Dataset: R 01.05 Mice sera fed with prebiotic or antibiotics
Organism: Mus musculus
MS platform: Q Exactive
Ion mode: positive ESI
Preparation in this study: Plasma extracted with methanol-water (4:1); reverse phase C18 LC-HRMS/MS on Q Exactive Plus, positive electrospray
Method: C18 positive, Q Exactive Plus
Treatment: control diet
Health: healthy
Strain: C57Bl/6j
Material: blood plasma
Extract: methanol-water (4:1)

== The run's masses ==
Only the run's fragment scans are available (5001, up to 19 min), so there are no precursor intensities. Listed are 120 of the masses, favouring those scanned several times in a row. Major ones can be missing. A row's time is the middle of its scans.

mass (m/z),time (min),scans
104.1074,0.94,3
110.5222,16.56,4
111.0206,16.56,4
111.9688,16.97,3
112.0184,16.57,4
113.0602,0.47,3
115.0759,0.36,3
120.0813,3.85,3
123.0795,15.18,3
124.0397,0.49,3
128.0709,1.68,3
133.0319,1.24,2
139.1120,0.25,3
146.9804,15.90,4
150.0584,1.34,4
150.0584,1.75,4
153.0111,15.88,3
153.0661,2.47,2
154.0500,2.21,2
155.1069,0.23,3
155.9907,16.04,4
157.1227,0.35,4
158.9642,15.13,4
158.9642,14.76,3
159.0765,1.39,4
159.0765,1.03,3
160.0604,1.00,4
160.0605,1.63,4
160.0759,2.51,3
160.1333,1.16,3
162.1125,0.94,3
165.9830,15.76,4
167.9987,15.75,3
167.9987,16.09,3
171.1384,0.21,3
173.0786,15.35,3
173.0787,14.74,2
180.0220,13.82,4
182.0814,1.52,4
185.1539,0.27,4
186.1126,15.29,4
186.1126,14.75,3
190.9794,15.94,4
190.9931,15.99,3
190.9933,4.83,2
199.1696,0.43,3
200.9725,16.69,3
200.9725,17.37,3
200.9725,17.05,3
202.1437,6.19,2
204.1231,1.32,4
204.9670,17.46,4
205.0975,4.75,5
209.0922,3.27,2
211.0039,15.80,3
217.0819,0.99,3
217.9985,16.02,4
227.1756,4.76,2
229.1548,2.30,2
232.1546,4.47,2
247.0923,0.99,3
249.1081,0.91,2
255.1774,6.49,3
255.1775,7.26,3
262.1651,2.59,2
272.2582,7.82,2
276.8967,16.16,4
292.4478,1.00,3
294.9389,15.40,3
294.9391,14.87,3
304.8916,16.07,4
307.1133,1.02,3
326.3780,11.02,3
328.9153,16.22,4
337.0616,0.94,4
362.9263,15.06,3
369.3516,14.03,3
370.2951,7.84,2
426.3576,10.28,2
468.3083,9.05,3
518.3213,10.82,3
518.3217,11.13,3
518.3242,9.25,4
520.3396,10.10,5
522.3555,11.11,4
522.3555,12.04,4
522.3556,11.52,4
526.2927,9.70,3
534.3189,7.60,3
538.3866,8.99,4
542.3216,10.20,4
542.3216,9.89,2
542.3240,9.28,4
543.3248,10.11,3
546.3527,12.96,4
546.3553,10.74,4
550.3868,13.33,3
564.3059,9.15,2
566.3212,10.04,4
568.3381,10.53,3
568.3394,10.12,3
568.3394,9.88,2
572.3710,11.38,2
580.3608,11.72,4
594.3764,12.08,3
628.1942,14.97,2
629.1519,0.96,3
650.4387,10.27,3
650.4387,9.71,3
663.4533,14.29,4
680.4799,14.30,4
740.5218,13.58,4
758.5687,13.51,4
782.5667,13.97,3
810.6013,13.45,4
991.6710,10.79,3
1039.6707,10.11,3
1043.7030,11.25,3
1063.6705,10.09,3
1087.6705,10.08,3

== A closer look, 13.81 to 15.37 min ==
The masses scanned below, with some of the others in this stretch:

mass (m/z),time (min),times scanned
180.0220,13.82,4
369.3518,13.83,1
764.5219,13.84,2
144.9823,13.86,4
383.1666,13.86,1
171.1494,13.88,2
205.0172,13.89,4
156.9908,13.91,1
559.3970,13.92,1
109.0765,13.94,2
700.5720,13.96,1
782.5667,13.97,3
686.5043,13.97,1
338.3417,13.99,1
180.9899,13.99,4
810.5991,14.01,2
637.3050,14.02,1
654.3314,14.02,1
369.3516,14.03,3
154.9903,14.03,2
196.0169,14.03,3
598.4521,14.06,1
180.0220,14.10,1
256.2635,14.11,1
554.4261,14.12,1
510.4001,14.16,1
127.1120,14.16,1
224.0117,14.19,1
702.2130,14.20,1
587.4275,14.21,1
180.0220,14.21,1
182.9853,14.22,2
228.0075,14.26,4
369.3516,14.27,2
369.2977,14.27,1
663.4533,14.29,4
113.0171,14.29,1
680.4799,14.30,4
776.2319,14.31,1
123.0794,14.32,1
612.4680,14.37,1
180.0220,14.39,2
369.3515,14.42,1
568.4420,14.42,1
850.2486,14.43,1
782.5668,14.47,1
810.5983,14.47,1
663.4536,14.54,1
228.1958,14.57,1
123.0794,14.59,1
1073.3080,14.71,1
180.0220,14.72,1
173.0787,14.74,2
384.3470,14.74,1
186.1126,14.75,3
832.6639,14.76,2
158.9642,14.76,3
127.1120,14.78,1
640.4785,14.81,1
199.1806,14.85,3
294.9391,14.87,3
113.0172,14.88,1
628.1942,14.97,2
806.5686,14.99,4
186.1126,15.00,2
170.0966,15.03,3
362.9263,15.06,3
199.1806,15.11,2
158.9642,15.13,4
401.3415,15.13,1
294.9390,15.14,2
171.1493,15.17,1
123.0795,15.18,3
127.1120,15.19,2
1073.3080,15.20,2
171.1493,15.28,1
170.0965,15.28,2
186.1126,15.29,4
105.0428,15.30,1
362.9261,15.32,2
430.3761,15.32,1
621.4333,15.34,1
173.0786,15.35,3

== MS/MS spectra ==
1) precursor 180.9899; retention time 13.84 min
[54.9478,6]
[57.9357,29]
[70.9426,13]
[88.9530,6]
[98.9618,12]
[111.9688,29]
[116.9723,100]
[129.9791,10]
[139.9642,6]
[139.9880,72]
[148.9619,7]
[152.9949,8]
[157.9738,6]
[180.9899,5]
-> Reads as inorganic or metal-containing ion.

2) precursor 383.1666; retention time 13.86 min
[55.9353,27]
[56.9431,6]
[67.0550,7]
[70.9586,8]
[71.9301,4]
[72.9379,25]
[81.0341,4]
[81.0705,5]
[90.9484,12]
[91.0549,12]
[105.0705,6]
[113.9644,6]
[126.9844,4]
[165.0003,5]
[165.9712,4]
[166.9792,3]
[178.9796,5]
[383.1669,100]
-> Unknown.

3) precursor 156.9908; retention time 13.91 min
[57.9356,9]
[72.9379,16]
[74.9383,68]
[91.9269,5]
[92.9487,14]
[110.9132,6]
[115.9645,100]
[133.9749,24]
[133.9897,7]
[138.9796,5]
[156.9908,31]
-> Reads as inorganic or metal-containing ion.

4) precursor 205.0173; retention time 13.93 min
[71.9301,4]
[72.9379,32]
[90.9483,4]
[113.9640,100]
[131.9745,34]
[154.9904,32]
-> Reads as inorganic or metal-containing ion.

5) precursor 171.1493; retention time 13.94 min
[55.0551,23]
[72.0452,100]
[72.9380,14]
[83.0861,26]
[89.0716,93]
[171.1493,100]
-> [M+H]+ of C9H18N2O; best candidate, uncertain: 3-Cyclohexyl-1,1-dimethylurea, CN(C)C(=O)NC1CCCCC1.
Fragment ions: m/z 55.0551 C4H7+ loss of C5H12N2O; m/z 72.0452 C3H6NO+ loss of C6H13N; m/z 83.0861 C6H11+ loss of C3H8N2O; m/z 89.0716 C3H9N2O+ loss of C6H10; m/z 171.1493 precursor
Structure candidates for C9H18N2O [M+H]+, most likely first: 3-Cyclohexyl-1,1-dimethylurea, CN(C)C(=O)NC1CCCCC1 54%; other 46%

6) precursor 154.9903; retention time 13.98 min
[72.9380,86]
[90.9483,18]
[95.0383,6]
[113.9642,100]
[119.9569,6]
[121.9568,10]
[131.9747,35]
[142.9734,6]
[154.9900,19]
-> Reads as inorganic or metal-containing ion.

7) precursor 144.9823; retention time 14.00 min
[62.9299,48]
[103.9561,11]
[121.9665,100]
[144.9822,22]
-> Reads as inorganic or metal-containing ion.

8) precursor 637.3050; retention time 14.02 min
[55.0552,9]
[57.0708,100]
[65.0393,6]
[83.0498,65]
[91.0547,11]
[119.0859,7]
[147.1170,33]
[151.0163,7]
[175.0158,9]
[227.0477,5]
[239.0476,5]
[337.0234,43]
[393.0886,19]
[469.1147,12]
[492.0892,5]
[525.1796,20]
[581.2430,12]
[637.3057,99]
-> Ion formula probably C33H51O8P2+.
Fragment ions: m/z 55.0552 C4H7+; m/z 57.0708 C4H9+; m/z 65.0393 C5H5+; m/z 83.0498 C5H7O+; m/z 91.0547 C7H7+; m/z 119.0859 C9H11+; m/z 147.1170 C11H15+; m/z 151.0163 C4H8O4P+; m/z 175.0158 C6H8O4P+; m/z 227.0477 C10H12O4P+; m/z 239.0476 C11H12O4P+; m/z 393.0886 C15H23O8P2+; m/z 581.2430 C29H43O8P2+ loss of C4H8; m/z 637.3057 precursor
Structure candidates for C33H50O8P2 [M+H]+, most likely first: CC(C)(C)c1ccc(OP2(=O)OCC3(CO2)COP(=O)(Oc2ccc(C(C)(C)C)cc2C(C)(C)C)OC3)c(C(C)(C)C)c1 49%; other 51%

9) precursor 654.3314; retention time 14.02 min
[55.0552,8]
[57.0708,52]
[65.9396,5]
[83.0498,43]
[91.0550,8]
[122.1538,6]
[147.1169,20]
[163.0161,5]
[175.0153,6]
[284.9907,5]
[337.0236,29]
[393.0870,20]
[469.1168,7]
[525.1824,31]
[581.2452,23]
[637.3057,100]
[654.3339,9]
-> [M+NH4]+ of C33H50O8P2; best candidate, uncertain: CC(C)(C)c1ccc(OP2(=O)OCC3(CO2)COP(=O)(Oc2ccc(C(C)(C)C)cc2C(C)(C)C)OC3)c(C(C)(C)C)c1.
Fragment ions: m/z 55.0552 C4H7+; m/z 57.0708 C4H9+; m/z 83.0498 C5H7O+; m/z 91.0550 C7H7+; m/z 147.1169 C11H15+; m/z 163.0161 C5H8O4P+; m/z 175.0153 C6H8O4P+; m/z 393.0870 C15H23O8P2+; m/z 525.1824 C25H35O8P2+ loss of C8H19N; m/z 581.2452 C29H43O8P2+ loss of C4H11N; m/z 637.3057 C33H51O8P2+ loss of NH3; m/z 654.3339 precursor
Structure candidates for C33H50O8P2 [M+NH4]+, most likely first: CC(C)(C)c1ccc(OP2(=O)OCC3(CO2)COP(=O)(Oc2ccc(C(C)(C)C)cc2C(C)(C)C)OC3)c(C(C)(C)C)c1 50%; other 50%

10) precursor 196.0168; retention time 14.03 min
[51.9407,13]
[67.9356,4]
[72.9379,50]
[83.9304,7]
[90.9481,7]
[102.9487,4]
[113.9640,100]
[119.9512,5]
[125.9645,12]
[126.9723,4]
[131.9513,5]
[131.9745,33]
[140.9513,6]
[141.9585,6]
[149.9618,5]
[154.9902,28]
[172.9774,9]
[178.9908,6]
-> Reads as inorganic or metal-containing ion.

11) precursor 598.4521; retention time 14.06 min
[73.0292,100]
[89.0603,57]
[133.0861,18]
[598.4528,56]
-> Ion formula probably C30H64NO10+.
Fragment ions: m/z 73.0292 C3H5O2+; m/z 89.0603 C4H9O2+; m/z 133.0861 C6H13O3+; m/z 598.4528 precursor
Structure candidates for C30H60O10 [M+NH4]+, most likely first: CCCCCCCCCCCCCC(=O)OCCOCCOCCOCCOCCOCCOCCOCCO 17%; CCCCCCCCCCCCOCCOCCOCCOCCOCCOCCOCCOCCOC(C)=O 3%; other 80%

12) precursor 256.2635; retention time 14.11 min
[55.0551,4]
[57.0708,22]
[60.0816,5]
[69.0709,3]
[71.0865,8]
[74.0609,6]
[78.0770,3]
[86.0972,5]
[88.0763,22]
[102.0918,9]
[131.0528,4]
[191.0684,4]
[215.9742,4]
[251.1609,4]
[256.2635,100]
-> [M+H]+ of C16H33NO; probably Palmitamide, CCCCCCCCCCCCCCCC(N)=O or a near isomer. Class: Fatty Acyls.
Fragment ions: m/z 55.0551 C4H7+; m/z 57.0708 C4H9+ loss of C12H25NO; m/z 60.0816 C3H10N+ loss of C13H24O; m/z 69.0709 C5H9+ loss of C11H25NO; m/z 71.0865 C5H11+ loss of C11H23NO; m/z 74.0609 C3H8NO+ loss of C13H26; m/z 86.0972 C5H12N+ loss of C11H22O; m/z 88.0763 C4H10NO+ loss of C12H24; m/z 102.0918 C5H12NO+ loss of C11H22; m/z 256.2635 precursor

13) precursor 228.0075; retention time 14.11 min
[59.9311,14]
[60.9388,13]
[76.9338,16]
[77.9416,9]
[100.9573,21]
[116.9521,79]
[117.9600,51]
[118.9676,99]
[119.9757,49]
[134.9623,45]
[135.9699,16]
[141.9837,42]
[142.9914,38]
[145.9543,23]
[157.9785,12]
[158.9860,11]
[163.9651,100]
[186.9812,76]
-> Reads as inorganic or metal-containing ion.

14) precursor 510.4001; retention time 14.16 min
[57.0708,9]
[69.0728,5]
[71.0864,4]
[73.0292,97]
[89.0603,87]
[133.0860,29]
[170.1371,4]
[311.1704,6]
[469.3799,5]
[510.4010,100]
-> Ion formula probably C26H56NO8+.
Fragment ions: m/z 57.0708 C4H9+; m/z 71.0864 C5H11+; m/z 73.0292 C3H5O2+; m/z 89.0603 C4H9O2+; m/z 133.0860 C6H13O3+; m/z 311.1704 C13H27O8+ loss of C13H29N; m/z 510.4010 precursor

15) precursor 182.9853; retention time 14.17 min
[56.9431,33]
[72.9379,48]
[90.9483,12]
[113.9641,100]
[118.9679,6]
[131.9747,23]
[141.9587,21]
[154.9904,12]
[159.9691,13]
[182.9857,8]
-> Reads as inorganic or metal-containing ion.

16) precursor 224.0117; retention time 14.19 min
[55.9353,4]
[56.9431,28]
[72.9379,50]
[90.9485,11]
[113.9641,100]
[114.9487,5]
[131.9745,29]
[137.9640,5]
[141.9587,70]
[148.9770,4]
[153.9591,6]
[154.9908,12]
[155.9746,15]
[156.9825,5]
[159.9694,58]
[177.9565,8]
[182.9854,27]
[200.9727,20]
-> Reads as inorganic or metal-containing ion.

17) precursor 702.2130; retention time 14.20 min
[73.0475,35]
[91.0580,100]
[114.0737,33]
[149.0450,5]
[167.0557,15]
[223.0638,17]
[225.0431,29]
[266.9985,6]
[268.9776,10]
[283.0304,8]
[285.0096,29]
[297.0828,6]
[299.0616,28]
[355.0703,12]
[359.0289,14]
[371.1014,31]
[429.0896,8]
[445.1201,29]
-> Reads as siloxane background ion.

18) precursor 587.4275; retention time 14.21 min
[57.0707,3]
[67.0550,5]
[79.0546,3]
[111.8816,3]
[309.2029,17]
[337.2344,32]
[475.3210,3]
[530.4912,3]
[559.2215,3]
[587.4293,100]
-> Tentative formulas, best first: C31H59N2O8+, score 0.24.

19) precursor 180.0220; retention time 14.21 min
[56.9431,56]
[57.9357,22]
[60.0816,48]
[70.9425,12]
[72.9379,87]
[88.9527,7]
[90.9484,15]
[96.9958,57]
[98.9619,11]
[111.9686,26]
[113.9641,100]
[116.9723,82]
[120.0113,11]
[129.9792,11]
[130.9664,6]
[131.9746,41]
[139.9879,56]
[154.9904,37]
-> Reads as inorganic or metal-containing ion.

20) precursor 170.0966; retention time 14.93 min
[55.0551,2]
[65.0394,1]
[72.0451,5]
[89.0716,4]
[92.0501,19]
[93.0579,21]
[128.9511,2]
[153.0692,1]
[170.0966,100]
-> The ion is C12H12N+. Class: Benzene and substituted derivatives.
Fragment ions: m/z 55.0551 C4H7+ loss of C8H5N; m/z 65.0394 C5H5+ loss of C7H7N; m/z 92.0501 C6H6N+ loss of C6H6; m/z 93.0579 C6H7N+•; m/z 170.0966 precursor

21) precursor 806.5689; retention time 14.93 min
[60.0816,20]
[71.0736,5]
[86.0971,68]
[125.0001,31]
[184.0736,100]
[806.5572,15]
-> Lipid PC 38:6 (C46H80NO8P, [M+H]+); chains and positions are not fixed.
Fragment ions: m/z 60.0816 C3H10N+; m/z 86.0971 C5H12N+; m/z 125.0001 C2H6O4P+; m/z 184.0736 C5H15NO4P+

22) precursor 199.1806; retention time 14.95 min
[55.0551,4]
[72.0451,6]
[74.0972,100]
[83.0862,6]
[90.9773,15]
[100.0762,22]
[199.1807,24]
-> C11H23N2O+; most likely C11H22N2O as [M+H]+. No structure assigned.
Fragment ions: m/z 55.0551 C4H7+ loss of C7H16N2O; m/z 72.0451 C3H6NO+ loss of C8H17N; m/z 74.0972 C4H12N+ loss of C7H11NO; m/z 83.0862 C6H11+ loss of C5H12N2O; m/z 100.0762 C5H10NO+ loss of C6H13N; m/z 199.1807 precursor
Structure candidates for C11H22N2O [M+H]+, most likely first: 3-cyclohexyl-1,1-diethylurea, CCN(CC)C(=O)NC1CCCCC1 20%; other 80%

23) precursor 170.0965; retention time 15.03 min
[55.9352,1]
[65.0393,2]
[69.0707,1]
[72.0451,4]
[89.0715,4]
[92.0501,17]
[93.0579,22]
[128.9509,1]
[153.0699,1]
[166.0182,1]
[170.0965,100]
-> The ion is C12H12N+.
Fragment ions: m/z 65.0393 C5H5+ loss of C7H7N; m/z 92.0501 C6H6N+ loss of C6H6; m/z 93.0579 C6H7N+•; m/z 153.0699 C12H9+ loss of NH3; m/z 170.0965 precursor

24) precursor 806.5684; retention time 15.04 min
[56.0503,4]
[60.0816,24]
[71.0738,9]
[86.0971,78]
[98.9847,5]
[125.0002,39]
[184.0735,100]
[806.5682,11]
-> Lipid PC 38:6 (C46H80NO8P, [M+H]+); chains and positions are not fixed.
Fragment ions: m/z 56.0503 C3H6N+; m/z 60.0816 C3H10N+; m/z 86.0971 C5H12N+; m/z 98.9847 H4O4P+; m/z 125.0002 C2H6O4P+; m/z 184.0735 C5H15NO4P+; m/z 806.5682 precursor

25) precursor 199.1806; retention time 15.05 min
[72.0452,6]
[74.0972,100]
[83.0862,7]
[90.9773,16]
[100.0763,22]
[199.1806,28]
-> C11H23N2O+; most likely C11H22N2O as [M+H]+. No structure assigned.
Fragment ions: m/z 72.0452 C3H6NO+ loss of C8H17N; m/z 74.0972 C4H12N+ loss of C7H11NO; m/z 83.0862 C6H11+ loss of C5H12N2O; m/z 100.0763 C5H10NO+ loss of C6H13N; m/z 199.1806 precursor
Structure candidates for C11H22N2O [M+H]+, most likely first: 3-cyclohexyl-1,1-diethylurea, CCN(CC)C(=O)NC1CCCCC1 20%; other 80%

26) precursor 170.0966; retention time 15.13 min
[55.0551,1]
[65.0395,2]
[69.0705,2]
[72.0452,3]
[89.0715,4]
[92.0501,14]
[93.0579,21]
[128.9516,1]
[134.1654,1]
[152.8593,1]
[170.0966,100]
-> The ion is C12H12N+. Class: Benzene and substituted derivatives.
Fragment ions: m/z 55.0551 C4H7+ loss of C8H5N; m/z 65.0395 C5H5+ loss of C7H7N; m/z 92.0501 C6H6N+ loss of C6H6; m/z 93.0579 C6H7N+•; m/z 170.0966 precursor

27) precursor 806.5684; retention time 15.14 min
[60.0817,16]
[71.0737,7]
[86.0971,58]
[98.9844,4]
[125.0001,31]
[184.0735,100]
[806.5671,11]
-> phosphatidylcholine; PC 38:6; C46H80NO8P; [M+H]+. Only the total of carbons and double bonds is known.
Fragment ions: m/z 60.0817 C3H10N+; m/z 86.0971 C5H12N+; m/z 98.9844 H4O4P+; m/z 125.0001 C2H6O4P+; m/z 184.0735 C5H15NO4P+; m/z 806.5671 precursor

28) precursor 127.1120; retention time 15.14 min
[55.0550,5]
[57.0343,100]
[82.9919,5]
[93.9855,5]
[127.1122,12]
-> C8H15O+; most likely C8H14O as [M+H]+. No structure assigned.
Fragment ions: m/z 55.0550 C4H7+ loss of C4H8O; m/z 57.0343 C3H5O+ loss of C5H10; m/z 127.1122 precursor
Structure candidates for C8H14O [M+H]+, most likely first: 2-ethyl-2-hexenal, CCCC=C(C=O)CC 26%; other 74%

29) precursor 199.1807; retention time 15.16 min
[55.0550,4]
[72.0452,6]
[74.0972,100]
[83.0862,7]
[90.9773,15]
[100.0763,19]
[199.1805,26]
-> C11H23N2O+; most likely C11H22N2O as [M+H]+. No structure assigned. Class: Organic carbonic acids and derivatives.
Fragment ions: m/z 55.0550 C4H7+ loss of C7H16N2O; m/z 72.0452 C3H6NO+ loss of C8H17N; m/z 74.0972 C4H12N+ loss of C7H11NO; m/z 83.0862 C6H11+ loss of C5H12N2O; m/z 100.0763 C5H10NO+ loss of C6H13N; m/z 199.1805 precursor
Structure candidates for C11H22N2O [M+H]+, most likely first: 3-cyclohexyl-1,1-diethylurea, CCN(CC)C(=O)NC1CCCCC1 20%; other 80%

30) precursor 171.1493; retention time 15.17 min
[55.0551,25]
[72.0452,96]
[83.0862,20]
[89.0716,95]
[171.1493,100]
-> C9H19N2O+; most likely C9H18N2O as [M+H]+. No structure assigned.
Fragment ions: m/z 55.0551 C4H7+ loss of C5H12N2O; m/z 72.0452 C3H6NO+ loss of C6H13N; m/z 83.0862 C6H11+ loss of C3H8N2O; m/z 89.0716 C3H9N2O+ loss of C6H10; m/z 171.1493 precursor
Structure candidates for C9H18N2O [M+H]+, most likely first: 3-Cyclohexyl-1,1-dimethylurea, CN(C)C(=O)NC1CCCCC1 28%; other 72%

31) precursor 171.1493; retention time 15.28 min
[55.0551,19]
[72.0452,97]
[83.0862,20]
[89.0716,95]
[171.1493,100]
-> C9H19N2O+; most likely C9H18N2O as [M+H]+. No structure assigned.
Fragment ions: m/z 55.0551 C4H7+ loss of C5H12N2O; m/z 72.0452 C3H6NO+ loss of C6H13N; m/z 83.0862 C6H11+ loss of C3H8N2O; m/z 89.0716 C3H9N2O+ loss of C6H10; m/z 171.1493 precursor
Structure candidates for C9H18N2O [M+H]+, most likely first: 3-Cyclohexyl-1,1-dimethylurea, CN(C)C(=O)NC1CCCCC1 28%; other 72%

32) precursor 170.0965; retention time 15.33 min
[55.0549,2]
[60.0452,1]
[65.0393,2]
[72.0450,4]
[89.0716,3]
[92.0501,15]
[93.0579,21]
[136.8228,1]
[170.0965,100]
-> The ion is C12H12N+. Class: Benzene and substituted derivatives.
Fragment ions: m/z 55.0549 C4H7+ loss of C8H5N; m/z 65.0393 C5H5+ loss of C7H7N; m/z 92.0501 C6H6N+ loss of C6H6; m/z 93.0579 C6H7N+•; m/z 170.0965 precursor

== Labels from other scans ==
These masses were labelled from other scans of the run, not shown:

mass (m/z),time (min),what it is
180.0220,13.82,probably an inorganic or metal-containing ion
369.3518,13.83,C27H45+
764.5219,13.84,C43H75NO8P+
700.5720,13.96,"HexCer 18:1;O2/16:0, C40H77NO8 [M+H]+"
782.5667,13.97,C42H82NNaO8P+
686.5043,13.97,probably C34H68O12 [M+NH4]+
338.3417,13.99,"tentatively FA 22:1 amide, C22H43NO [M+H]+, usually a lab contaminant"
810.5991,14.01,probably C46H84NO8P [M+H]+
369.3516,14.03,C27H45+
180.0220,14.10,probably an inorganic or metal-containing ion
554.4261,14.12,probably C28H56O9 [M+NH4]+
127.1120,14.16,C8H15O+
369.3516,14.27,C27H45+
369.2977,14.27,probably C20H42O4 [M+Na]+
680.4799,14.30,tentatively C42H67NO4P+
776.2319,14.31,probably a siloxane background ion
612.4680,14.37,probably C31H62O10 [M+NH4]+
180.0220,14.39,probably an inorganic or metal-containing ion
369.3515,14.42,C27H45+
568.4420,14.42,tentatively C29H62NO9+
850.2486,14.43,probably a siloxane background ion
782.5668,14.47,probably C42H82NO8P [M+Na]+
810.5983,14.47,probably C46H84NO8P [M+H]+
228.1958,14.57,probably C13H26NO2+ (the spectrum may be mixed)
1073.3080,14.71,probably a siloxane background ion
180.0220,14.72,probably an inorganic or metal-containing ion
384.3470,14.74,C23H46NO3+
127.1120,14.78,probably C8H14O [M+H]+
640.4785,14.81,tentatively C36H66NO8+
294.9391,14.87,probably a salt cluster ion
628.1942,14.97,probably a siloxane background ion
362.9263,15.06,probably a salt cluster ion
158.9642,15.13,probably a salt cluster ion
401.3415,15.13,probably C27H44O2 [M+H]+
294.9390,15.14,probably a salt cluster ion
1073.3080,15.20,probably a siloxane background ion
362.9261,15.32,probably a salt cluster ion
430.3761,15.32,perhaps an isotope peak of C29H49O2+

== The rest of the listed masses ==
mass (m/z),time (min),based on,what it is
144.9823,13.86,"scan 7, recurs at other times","probably an inorganic or metal-containing ion (perhaps background, or a peak's tail)"
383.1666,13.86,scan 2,unknown
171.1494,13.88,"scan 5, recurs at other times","tentatively 3-Cyclohexyl-1,1-dimethylurea, C9H18N2O [M+H]+ (perhaps background, or a peak's tail)"
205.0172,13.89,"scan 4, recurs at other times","probably an inorganic or metal-containing ion (perhaps background, or a peak's tail)"
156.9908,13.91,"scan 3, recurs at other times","probably an inorganic or metal-containing ion (perhaps background, or a peak's tail)"
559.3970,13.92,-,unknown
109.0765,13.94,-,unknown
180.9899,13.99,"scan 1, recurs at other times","probably an inorganic or metal-containing ion (perhaps background, or a peak's tail)"
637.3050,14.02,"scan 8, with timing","probably [M+H]+ of the molecule that gives 654.3314 (C33H50O8P2), usually a lab contaminant"
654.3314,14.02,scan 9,"tentatively CC(C)(C)c1ccc(OP2(=O)OCC3(CO2)COP(=O)(Oc2ccc(C(C)(C)C)cc2C(C)(C)C)OC3)c(C(C)(C)C)c1, C33H50O8P2 [M+NH4]+, usually a lab contaminant"
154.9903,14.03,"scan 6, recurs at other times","probably an inorganic or metal-containing ion (perhaps background, or a peak's tail)"
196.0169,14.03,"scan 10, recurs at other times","probably an inorganic or metal-containing ion (perhaps background, or a peak's tail)"
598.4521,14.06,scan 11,tentatively C30H64NO10+
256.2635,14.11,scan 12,"likely Palmitamide or an isomer, C16H33NO [M+H]+, usually a lab contaminant"
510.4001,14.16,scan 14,tentatively C26H56NO8+
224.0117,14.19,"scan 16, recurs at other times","probably an inorganic or metal-containing ion (perhaps background, or a peak's tail)"
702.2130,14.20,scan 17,probably a siloxane background ion
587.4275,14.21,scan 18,unknown
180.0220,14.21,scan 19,probably an inorganic or metal-containing ion
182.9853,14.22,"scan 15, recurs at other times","probably an inorganic or metal-containing ion (perhaps background, or a peak's tail)"
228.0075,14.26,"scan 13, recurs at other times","probably an inorganic or metal-containing ion (perhaps background, or a peak's tail)"
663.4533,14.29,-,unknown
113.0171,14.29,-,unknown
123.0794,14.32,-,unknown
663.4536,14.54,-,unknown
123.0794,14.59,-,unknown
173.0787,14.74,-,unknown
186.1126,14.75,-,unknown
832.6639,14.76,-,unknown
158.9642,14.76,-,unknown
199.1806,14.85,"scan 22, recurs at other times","probably C11H22N2O [M+H]+ (perhaps background, or a peak's tail)"
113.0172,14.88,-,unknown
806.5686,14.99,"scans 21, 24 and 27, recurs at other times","PC 38:6, C46H80NO8P [M+H]+ (perhaps background, or a peak's tail)"
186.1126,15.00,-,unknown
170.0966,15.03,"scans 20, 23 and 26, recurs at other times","C12H12N+ (perhaps background, or a peak's tail)"
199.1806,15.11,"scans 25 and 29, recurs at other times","probably C11H22N2O [M+H]+ (perhaps background, or a peak's tail)"
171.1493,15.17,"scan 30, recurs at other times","probably C9H18N2O [M+H]+ (perhaps background, or a peak's tail)"
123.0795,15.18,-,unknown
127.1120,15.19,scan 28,probably C8H14O [M+H]+
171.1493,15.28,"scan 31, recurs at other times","probably C9H18N2O [M+H]+ (perhaps background, or a peak's tail)"
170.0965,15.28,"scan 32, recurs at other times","C12H12N+ (perhaps background, or a peak's tail)"
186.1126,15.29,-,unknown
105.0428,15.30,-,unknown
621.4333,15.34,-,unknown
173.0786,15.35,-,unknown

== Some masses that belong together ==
- At 14.02 min, 2 masses probably come from one molecule, tentatively CC(C)(C)c1ccc(OP2(=O)OCC3(CO2)COP(=O)(Oc2ccc(C(C)(C)C)cc2C(C)(C)C)OC3)c(C(C)(C)C)c1 (C33H50O8P2), usually a lab contaminant: 654.3314 [M+NH4]+ and 637.3050 [M+H]+.